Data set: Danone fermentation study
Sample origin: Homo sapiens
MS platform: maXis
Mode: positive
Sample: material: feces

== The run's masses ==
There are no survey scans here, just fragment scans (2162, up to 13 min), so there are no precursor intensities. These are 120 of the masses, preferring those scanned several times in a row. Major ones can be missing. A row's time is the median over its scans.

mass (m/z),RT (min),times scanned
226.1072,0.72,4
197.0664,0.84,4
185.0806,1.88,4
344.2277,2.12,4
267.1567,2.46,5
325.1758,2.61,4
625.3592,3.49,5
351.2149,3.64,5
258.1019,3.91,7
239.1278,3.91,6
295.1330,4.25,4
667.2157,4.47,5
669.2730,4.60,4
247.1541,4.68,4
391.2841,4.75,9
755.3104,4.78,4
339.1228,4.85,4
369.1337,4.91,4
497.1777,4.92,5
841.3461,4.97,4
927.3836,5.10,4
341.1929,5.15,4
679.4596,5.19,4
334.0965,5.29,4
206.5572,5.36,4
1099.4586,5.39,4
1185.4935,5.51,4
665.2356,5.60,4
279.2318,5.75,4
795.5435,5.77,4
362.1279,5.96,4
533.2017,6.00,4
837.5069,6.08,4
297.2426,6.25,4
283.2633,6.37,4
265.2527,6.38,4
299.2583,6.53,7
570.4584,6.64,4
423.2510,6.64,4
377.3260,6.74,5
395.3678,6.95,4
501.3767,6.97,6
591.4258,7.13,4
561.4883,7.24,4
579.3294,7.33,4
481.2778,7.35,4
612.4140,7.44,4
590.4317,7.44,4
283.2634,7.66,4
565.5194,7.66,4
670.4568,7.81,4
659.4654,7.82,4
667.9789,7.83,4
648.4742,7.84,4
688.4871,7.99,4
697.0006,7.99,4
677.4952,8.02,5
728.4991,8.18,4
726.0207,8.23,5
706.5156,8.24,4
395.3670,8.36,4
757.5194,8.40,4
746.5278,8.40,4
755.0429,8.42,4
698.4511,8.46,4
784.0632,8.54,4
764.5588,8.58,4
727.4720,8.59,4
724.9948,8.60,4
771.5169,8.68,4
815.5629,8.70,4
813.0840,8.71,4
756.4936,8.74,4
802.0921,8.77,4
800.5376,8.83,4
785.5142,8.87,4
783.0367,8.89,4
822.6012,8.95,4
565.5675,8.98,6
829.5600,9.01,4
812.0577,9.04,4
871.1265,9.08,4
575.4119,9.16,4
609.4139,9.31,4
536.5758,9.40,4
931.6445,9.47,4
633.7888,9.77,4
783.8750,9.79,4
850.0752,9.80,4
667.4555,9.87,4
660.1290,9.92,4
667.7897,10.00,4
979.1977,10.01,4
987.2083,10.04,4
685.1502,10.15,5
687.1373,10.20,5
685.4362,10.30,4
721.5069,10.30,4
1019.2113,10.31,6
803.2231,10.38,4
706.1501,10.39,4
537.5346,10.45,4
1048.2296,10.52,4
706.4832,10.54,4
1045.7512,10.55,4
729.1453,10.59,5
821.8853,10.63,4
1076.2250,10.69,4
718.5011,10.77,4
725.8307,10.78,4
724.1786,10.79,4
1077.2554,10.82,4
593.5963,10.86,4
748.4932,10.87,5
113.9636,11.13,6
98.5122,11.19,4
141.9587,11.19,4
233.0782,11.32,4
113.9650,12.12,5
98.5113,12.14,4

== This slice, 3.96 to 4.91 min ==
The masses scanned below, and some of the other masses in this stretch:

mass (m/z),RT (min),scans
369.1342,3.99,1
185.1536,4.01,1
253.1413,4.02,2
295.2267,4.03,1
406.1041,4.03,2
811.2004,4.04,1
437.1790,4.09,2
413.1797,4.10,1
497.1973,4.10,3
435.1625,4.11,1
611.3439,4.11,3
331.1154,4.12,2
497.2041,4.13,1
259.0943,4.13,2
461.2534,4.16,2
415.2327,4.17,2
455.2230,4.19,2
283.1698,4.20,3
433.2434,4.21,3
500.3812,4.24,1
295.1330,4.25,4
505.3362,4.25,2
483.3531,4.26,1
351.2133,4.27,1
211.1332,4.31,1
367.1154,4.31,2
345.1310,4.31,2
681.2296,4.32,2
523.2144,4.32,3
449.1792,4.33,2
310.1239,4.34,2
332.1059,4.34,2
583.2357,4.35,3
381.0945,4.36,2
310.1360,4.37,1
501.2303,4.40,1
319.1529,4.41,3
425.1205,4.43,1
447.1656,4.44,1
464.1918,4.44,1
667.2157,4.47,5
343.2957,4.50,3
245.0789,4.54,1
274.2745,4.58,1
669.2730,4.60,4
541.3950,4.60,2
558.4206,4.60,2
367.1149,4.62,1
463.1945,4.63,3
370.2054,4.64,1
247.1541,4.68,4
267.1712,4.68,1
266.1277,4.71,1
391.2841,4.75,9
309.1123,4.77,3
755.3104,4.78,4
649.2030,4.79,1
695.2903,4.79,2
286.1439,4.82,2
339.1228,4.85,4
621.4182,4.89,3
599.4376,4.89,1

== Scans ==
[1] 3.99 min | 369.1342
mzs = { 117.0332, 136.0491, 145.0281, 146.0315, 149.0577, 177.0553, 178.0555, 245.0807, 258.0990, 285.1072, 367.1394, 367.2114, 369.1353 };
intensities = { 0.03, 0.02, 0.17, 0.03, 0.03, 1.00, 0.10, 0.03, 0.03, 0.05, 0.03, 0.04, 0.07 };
No formula scored well. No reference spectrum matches.

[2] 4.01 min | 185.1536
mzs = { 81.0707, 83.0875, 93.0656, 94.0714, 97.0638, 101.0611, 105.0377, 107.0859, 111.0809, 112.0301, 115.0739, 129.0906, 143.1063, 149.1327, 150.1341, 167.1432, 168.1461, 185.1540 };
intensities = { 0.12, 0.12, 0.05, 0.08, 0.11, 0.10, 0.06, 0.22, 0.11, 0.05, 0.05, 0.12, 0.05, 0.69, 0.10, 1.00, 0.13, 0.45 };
[M+H]+ of C11H20O2; a weak lead is gamma-Undecalactone, CCCCCCCC1CCC(=O)O1 or something close to it. (p = 0.57).
Annotated peaks:
  185.1540 = precursor
  167.1432 = C11H19O+ (H2O lost)
  149.1327 = C11H17+ (2 H2O lost)
  143.1063 = C8H15O2+ (C3H6 lost)
  129.0906 = C7H13O2+ (C4H8 lost)
  111.0809 = C7H11O+ (C4H10O lost)
  107.0859 = C8H11+
  97.0638 = C6H9O+ (C5H12O lost)
  81.0707 = C6H9+

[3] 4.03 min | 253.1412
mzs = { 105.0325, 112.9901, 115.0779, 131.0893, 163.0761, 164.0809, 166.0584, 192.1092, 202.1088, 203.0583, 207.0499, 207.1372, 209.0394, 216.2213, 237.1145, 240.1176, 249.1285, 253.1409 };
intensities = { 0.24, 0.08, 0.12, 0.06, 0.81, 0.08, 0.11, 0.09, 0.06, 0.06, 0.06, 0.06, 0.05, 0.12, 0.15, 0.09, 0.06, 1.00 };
Best ion formula, uncertain: C12H22NaO4+.

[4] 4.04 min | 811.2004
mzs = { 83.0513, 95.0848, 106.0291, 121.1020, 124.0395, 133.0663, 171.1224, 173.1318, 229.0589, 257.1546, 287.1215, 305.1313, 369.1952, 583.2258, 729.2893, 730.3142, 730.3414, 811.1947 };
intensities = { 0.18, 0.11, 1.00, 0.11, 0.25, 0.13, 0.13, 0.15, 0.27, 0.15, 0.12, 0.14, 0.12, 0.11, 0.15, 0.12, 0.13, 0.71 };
C42H31N6O12+; most likely C42H30N6O12 as [M+H]+. No structure assigned. (p = 0.88). Class: Carboxylic acids and derivatives.
Candidates for C42H30N6O12 [M+H]+, with the chance of each:
  inositol hexanicotinate, O=C(OC1C(OC(=O)c2cccnc2)C(OC(=O)c2cccnc2)C(OC(=O)c2cccnc2)C(OC(=O)c2cccnc2)C1OC(=O)c1cccnc1)c1cccnc1, p=0.46
  O=C(OC1C(OC(=O)c2cccnc2)C(OC(=O)c2cccnc2)C(OC(=O)c2cccnc2)C(OC(=O)c2cccnc2)C1OC(=O)c1cccnc1)c1ccncc1, p=0.11
  O=C(OC1C(OC(=O)c2cccnc2)C(OC(=O)c2cccnc2)C(OC(=O)c2ccccn2)C(OC(=O)c2cccnc2)C1OC(=O)c1cccnc1)c1cccnc1, p=0.09
  not listed, p=0.34
Annotated peaks:
  811.1947 = precursor
  124.0395 = C6H6NO2+
  121.1020 = C9H13+
  106.0291 = C6H4NO+
  95.0848 = C7H11+

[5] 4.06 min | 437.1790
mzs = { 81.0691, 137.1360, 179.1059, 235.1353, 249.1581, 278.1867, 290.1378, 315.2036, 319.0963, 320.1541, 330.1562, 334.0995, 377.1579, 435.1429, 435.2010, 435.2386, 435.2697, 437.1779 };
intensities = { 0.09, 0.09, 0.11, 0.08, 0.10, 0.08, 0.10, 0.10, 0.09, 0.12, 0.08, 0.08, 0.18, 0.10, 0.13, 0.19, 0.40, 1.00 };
Best ion formula, uncertain: C20H30NaO9+. This scan alone may not settle the call.

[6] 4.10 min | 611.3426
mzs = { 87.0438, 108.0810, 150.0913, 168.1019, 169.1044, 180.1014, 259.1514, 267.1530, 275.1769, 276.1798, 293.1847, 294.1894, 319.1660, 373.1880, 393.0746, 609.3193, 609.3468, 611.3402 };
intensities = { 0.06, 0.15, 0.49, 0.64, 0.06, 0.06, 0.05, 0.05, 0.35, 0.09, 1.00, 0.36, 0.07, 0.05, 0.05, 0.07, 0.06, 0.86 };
C33H47N4O7+; most likely C33H46N4O7 as [M+H]+. No structure assigned. This scan alone may not settle the call. (p = 0.75).
Annotated peaks:
  611.3402 = precursor
  319.1660 = C17H23N2O4+
  180.1014 = C10H14NO2+
  168.1019 = C9H14NO2+
  150.0913 = C9H12NO+
  108.0810 = C7H10N+
  87.0438 = C4H7O2+

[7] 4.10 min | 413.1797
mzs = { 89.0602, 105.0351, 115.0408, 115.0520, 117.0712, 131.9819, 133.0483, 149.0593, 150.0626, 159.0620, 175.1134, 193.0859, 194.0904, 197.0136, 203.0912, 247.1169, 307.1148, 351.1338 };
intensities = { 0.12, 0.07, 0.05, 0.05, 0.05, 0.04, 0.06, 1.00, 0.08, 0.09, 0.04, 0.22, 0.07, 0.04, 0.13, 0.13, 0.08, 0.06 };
C20H29O9+; most likely C20H28O9 as [M+H]+. No structure assigned. This scan alone may not settle the call. (p = 0.74).
Annotated peaks:
  247.1169 = C11H19O6+
  203.0912 = C9H15O5+
  193.0859 = C11H13O3+
  149.0593 = C9H9O2+
  89.0602 = C4H9O2+

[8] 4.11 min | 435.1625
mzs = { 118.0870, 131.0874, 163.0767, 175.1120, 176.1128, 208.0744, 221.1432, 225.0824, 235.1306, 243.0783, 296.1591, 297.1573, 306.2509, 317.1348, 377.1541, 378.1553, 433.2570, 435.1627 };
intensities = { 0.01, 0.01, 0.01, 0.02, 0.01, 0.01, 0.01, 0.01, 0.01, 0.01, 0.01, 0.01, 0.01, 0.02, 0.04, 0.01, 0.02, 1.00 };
Appears at about the same time as scan 7, and together they fit one molecule, C20H28O9, as [M+H]+ there and [M+Na]+ here. That would make the ion C20H28NaO9+.

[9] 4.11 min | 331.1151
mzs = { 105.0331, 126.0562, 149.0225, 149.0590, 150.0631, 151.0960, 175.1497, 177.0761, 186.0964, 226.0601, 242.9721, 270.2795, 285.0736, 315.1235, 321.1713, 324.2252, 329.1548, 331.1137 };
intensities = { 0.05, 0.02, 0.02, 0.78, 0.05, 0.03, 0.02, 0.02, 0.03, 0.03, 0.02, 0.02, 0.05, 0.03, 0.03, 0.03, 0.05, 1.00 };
Best ion formula, uncertain: C16H20NaO6+. (p = 0.83).
Annotated peaks:
  331.1137 = precursor
  285.0736 = C14H14NaO5+ (C2H6O lost)
  151.0960 = C6H15O4+
  149.0590 = C9H9O2+
  105.0331 = C7H5O+

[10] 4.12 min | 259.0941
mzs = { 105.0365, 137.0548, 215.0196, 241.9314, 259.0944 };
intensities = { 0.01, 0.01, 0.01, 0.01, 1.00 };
Best ion formula, uncertain: C13H16NaO4+. This scan alone may not settle the call.

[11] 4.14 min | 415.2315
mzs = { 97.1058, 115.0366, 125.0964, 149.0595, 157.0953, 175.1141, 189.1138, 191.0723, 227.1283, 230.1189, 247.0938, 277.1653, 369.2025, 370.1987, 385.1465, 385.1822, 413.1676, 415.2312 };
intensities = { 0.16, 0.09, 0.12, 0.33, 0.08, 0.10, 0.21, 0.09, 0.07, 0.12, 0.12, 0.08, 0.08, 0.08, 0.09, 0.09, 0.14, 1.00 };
Best ion formula, uncertain: C21H35O8+. This scan alone may not settle the call.

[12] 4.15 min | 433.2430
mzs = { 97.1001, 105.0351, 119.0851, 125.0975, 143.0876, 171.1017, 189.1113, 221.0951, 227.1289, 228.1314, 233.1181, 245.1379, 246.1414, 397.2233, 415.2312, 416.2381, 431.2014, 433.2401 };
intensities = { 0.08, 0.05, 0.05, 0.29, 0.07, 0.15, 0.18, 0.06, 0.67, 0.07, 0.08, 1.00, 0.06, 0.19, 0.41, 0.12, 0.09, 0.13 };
Best ion formula, uncertain: C21H37O9+.
Annotated peaks:
  433.2401 = precursor
  415.2312 = C21H35O8+ (H2O lost)
  397.2233 = C21H33O7+ (2 H2O lost)
  245.1379 = C12H21O5+
  233.1181 = C14H17O3+
  221.0951 = C16H13O+
  189.1113 = C9H17O4+
  171.1017 = C9H15O3+
  119.0851 = C9H11+

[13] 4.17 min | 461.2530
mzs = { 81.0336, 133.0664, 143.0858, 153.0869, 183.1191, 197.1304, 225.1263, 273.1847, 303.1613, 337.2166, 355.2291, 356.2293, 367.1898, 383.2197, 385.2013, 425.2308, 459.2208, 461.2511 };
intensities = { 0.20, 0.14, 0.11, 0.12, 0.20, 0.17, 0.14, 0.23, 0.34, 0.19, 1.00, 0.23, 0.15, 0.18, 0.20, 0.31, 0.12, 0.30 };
Best ion formula, uncertain: C26H37O7+.

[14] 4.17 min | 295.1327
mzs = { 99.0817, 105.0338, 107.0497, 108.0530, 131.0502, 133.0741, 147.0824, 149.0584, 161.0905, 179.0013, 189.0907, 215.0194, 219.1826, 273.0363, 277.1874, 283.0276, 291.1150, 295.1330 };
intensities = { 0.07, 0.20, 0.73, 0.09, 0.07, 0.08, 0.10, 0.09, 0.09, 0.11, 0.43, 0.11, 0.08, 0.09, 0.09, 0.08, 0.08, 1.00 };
C19H19O3+; most likely C19H18O3 as [M+H]+. No structure assigned. (p = 0.80).
Candidates for C19H18O3 [M+H]+, with the chance of each:
  1,7-bis(4-hydroxyphenyl)hepta-4E-6E-dien-3-one, O=C(C=CC=Cc1ccc(O)cc1)CCc1ccc(O)cc1, p=0.22
  not listed, p=0.78
Annotated peaks:
  295.1330 = precursor
  189.0907 = C12H13O2+
  107.0497 = C7H7O+
  105.0338 = C7H5O+

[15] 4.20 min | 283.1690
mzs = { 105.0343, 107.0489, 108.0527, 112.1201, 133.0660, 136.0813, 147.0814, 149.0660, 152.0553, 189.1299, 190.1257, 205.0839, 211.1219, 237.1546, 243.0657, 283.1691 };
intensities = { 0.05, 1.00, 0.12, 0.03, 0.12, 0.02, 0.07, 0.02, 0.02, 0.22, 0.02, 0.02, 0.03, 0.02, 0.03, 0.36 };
C19H23O2+; most likely C19H22O2 as [M+H]+. No structure assigned. This scan alone may not settle the call. (p = 0.76).
Annotated peaks:
  283.1691 = precursor
  107.0489 = C7H7O+
  105.0343 = C7H5O+

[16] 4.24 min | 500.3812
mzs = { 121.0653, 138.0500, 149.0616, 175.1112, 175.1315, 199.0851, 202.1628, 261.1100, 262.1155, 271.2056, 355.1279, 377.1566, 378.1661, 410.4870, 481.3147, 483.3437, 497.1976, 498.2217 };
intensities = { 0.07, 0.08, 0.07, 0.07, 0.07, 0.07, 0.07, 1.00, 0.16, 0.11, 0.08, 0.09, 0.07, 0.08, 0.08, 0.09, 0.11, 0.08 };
Best ion formula, uncertain: C24H54NO9+. This scan alone may not settle the call.

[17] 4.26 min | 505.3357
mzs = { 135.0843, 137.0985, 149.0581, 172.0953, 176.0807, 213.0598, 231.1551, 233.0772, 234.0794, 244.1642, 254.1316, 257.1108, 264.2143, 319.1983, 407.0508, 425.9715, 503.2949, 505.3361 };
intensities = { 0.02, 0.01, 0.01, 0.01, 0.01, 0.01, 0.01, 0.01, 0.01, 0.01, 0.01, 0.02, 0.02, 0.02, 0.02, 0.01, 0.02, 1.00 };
Best ion formula, uncertain: C24H50NaO9+. This ion alone may not settle the call.

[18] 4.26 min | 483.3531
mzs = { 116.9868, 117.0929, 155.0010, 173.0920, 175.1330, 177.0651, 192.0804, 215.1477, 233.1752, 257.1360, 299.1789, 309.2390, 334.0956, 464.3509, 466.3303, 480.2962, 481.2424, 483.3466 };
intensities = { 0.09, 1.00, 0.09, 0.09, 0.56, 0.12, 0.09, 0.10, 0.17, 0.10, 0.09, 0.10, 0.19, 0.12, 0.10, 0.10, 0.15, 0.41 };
Best ion formula, uncertain: C24H51O9+. Much of the strong signal is not assigned to this ion.

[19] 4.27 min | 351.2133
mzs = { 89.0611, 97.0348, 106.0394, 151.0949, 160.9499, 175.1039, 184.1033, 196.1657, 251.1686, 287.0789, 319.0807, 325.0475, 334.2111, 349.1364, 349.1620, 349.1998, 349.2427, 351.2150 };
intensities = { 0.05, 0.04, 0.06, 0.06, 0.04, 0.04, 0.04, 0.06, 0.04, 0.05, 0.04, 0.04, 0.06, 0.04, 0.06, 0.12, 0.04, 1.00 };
Best ion formula, uncertain: C18H32NaO5+. This ion alone may not settle the call.

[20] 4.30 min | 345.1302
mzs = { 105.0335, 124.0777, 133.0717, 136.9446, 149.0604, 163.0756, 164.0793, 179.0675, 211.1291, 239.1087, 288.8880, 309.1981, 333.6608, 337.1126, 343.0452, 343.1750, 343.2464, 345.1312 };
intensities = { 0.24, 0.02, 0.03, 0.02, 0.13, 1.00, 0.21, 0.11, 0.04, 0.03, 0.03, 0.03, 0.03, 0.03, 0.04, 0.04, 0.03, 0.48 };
Best ion formula, uncertain: C17H22NaO6+. This scan alone may not settle the call. (p = 0.81).
Annotated peaks:
  345.1312 = precursor
  179.0675 = C8H12NaO3+
  163.0756 = C10H11O2+
  149.0604 = C9H9O2+
  105.0335 = C7H5O+

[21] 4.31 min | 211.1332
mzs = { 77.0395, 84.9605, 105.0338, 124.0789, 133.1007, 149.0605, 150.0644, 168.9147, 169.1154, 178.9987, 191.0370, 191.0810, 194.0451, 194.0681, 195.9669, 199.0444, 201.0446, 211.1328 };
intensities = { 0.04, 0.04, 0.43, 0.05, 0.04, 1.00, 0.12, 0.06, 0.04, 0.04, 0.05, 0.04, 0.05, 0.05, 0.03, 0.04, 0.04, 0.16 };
C12H19O3+; most likely C12H18O3 as [M+H]+. No structure assigned. This scan alone may not settle the call. (p = 0.77).
Annotated peaks:
  211.1328 = precursor
  149.0605 = C9H9O2+
  105.0338 = C7H5O+
  77.0395 = C6H5+

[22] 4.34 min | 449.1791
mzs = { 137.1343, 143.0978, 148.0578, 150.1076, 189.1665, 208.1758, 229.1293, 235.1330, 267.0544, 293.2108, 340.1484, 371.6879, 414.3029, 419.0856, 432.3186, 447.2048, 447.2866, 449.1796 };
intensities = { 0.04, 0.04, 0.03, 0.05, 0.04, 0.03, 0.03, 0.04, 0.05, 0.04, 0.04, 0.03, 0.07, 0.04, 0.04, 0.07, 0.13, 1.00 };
Best ion formula, uncertain: C21H30NaO9+. This scan alone may not settle the call.

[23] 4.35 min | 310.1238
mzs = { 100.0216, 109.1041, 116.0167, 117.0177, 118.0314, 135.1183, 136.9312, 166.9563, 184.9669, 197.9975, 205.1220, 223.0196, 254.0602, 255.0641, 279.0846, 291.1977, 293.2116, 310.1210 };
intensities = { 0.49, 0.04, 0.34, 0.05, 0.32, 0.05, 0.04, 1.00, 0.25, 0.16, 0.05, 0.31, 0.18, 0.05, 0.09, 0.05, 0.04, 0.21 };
C12H25NO4PS+; most likely C12H24NO4PS as [M+H]+. No structure assigned. (p = 0.81).
Annotated peaks:
  310.1210 = precursor
  254.0602 = C8H17NO4PS+ (C4H8 lost)
  223.0196 = C7H12O4PS+ (C5H13N lost)
  197.9975 = C4H9NO4PS+
  166.9563 = C3H4O4PS+
  118.0314 = C4H8NOS+
  116.0167 = C4H6NOS+
  100.0216 = C4H6NS+

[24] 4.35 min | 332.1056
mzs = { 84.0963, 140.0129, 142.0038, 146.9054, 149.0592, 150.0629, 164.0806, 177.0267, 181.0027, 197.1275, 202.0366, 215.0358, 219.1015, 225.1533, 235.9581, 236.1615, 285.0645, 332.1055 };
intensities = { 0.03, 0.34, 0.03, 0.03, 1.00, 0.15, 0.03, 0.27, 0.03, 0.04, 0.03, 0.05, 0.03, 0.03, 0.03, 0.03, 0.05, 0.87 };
Appears at about the same time as scan 23, and together they fit one molecule, C12H24NO4PS, as [M+H]+ there and [M+Na]+ here. Without that clue: C18H19ClNO3+; most likely C18H18ClNO3 as [M+H]+. No structure assigned. This scan alone may not settle the call. (p = 0.73).
Annotated peaks:
  332.1055 = precursor
  149.0592 = C9H9O2+

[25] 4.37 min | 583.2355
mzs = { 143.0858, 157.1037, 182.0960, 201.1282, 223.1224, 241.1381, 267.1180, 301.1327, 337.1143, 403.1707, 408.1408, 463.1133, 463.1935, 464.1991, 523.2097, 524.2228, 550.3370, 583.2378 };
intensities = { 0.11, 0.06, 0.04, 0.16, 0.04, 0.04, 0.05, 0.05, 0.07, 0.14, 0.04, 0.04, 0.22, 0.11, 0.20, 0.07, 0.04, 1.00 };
Composition C26H40NaO13+; not identified further. This scan alone may not settle the call.

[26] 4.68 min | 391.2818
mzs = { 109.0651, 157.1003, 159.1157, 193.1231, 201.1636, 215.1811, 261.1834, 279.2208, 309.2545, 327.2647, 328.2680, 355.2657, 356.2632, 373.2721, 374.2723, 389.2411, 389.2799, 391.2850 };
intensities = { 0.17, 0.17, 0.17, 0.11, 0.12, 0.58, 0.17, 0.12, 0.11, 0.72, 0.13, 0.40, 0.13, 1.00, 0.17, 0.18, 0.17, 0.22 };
Best ion formula, uncertain: C22H40NaO4+. (p = 0.80).
Annotated peaks:
  391.2850 = precursor
  373.2721 = C22H38NaO3+ (H2O lost)
  327.2647 = C21H36NaO+ (CH2O2 + H2O lost)
  261.1834 = C15H26NaO2+
  201.1636 = C15H21+
  193.1231 = C12H17O2+
  157.1003 = C12H13+
  109.0651 = C7H9O+

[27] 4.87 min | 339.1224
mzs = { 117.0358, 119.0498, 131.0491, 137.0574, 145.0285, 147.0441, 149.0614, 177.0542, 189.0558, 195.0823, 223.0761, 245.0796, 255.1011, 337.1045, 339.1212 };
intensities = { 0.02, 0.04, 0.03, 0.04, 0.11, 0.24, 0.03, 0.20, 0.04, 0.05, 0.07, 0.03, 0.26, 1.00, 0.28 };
Composition C20H19O5+; not identified further.

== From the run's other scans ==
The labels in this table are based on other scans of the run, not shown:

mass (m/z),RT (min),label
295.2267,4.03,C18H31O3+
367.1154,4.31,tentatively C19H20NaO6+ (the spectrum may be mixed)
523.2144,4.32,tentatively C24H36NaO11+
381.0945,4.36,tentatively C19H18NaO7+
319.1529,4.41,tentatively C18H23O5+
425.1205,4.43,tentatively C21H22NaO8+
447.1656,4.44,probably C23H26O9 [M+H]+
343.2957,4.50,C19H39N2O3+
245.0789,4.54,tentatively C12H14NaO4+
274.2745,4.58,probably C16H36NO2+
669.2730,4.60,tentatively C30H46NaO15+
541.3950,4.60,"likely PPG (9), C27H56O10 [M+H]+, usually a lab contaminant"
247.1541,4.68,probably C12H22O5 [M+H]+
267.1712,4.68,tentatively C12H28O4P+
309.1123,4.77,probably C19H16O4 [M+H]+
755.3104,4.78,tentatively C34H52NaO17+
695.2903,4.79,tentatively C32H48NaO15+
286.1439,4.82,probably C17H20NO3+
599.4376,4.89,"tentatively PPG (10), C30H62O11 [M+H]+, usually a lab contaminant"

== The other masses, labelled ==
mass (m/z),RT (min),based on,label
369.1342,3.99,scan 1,no label
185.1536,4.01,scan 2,"tentatively gamma-Undecalactone or an isomer, C11H20O2 [M+H]+"
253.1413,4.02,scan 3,tentatively C12H22NaO4+
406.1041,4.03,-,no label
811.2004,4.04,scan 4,probably C42H30N6O12 [M+H]+
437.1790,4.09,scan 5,tentatively C20H30NaO9+
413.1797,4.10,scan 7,probably C20H28O9 [M+H]+
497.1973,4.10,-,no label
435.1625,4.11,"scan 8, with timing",probably [M+Na]+ of the molecule that gives 413.1797 (C20H28O9)
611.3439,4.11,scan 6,probably C33H46N4O7 [M+H]+
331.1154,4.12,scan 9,tentatively C16H20NaO6+
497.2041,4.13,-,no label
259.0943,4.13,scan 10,tentatively C13H16NaO4+
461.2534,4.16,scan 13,tentatively C26H37O7+
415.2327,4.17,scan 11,tentatively C21H35O8+
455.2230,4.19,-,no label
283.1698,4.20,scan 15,probably C19H22O2 [M+H]+
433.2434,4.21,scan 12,tentatively C21H37O9+
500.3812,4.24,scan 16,tentatively C24H54NO9+
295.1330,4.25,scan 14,probably C19H18O3 [M+H]+
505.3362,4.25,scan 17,tentatively C24H50NaO9+
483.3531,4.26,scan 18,tentatively C24H51O9+ (the spectrum may be mixed)
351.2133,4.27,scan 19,tentatively C18H32NaO5+
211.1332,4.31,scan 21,probably C12H18O3 [M+H]+
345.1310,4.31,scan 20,tentatively C17H22NaO6+
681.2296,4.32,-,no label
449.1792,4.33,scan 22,tentatively C21H30NaO9+
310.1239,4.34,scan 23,probably C12H24NO4PS [M+H]+
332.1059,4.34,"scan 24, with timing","probably C18H18ClNO3 [M+H]+, though it may just be [M+Na]+ of the molecule that gives 310.1239 (C12H24NO4PS)"
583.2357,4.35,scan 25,probably C26H40NaO13+
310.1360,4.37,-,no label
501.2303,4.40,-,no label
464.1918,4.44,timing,probably [M+NH4]+ of the molecule that gives 447.1656 (C23H26O9)
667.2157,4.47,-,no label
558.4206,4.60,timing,"probably [M+NH4]+ of the molecule that gives 541.3950 (likely PPG (9)), usually a lab contaminant"
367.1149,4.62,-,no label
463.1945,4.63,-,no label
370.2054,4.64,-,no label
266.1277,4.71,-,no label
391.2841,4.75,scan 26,tentatively C22H40NaO4+
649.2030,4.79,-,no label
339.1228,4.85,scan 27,probably C20H19O5+
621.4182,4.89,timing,"probably [M+Na]+ of the molecule that gives 599.4376 (tentatively PPG (10)), usually a lab contaminant"

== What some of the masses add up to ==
- At 4.10 min, 2 masses probably come from one molecule, C20H28O9: 413.1797 [M+H]+ and 435.1625 [M+Na]+.
- At 4.44 min, 2 masses probably come from one molecule, C23H26O9: 447.1656 [M+H]+ and 464.1918 [M+NH4]+.
- At 4.60 min, 2 masses probably come from one molecule, likely PPG (9) (C27H56O10), usually a lab contaminant: 541.3950 [M+H]+ and 558.4206 [M+NH4]+.
- At 4.89 min, 2 masses probably come from one molecule, tentatively PPG (10) (C30H62O11), usually a lab contaminant: 599.4376 [M+H]+ and 621.4182 [M+Na]+.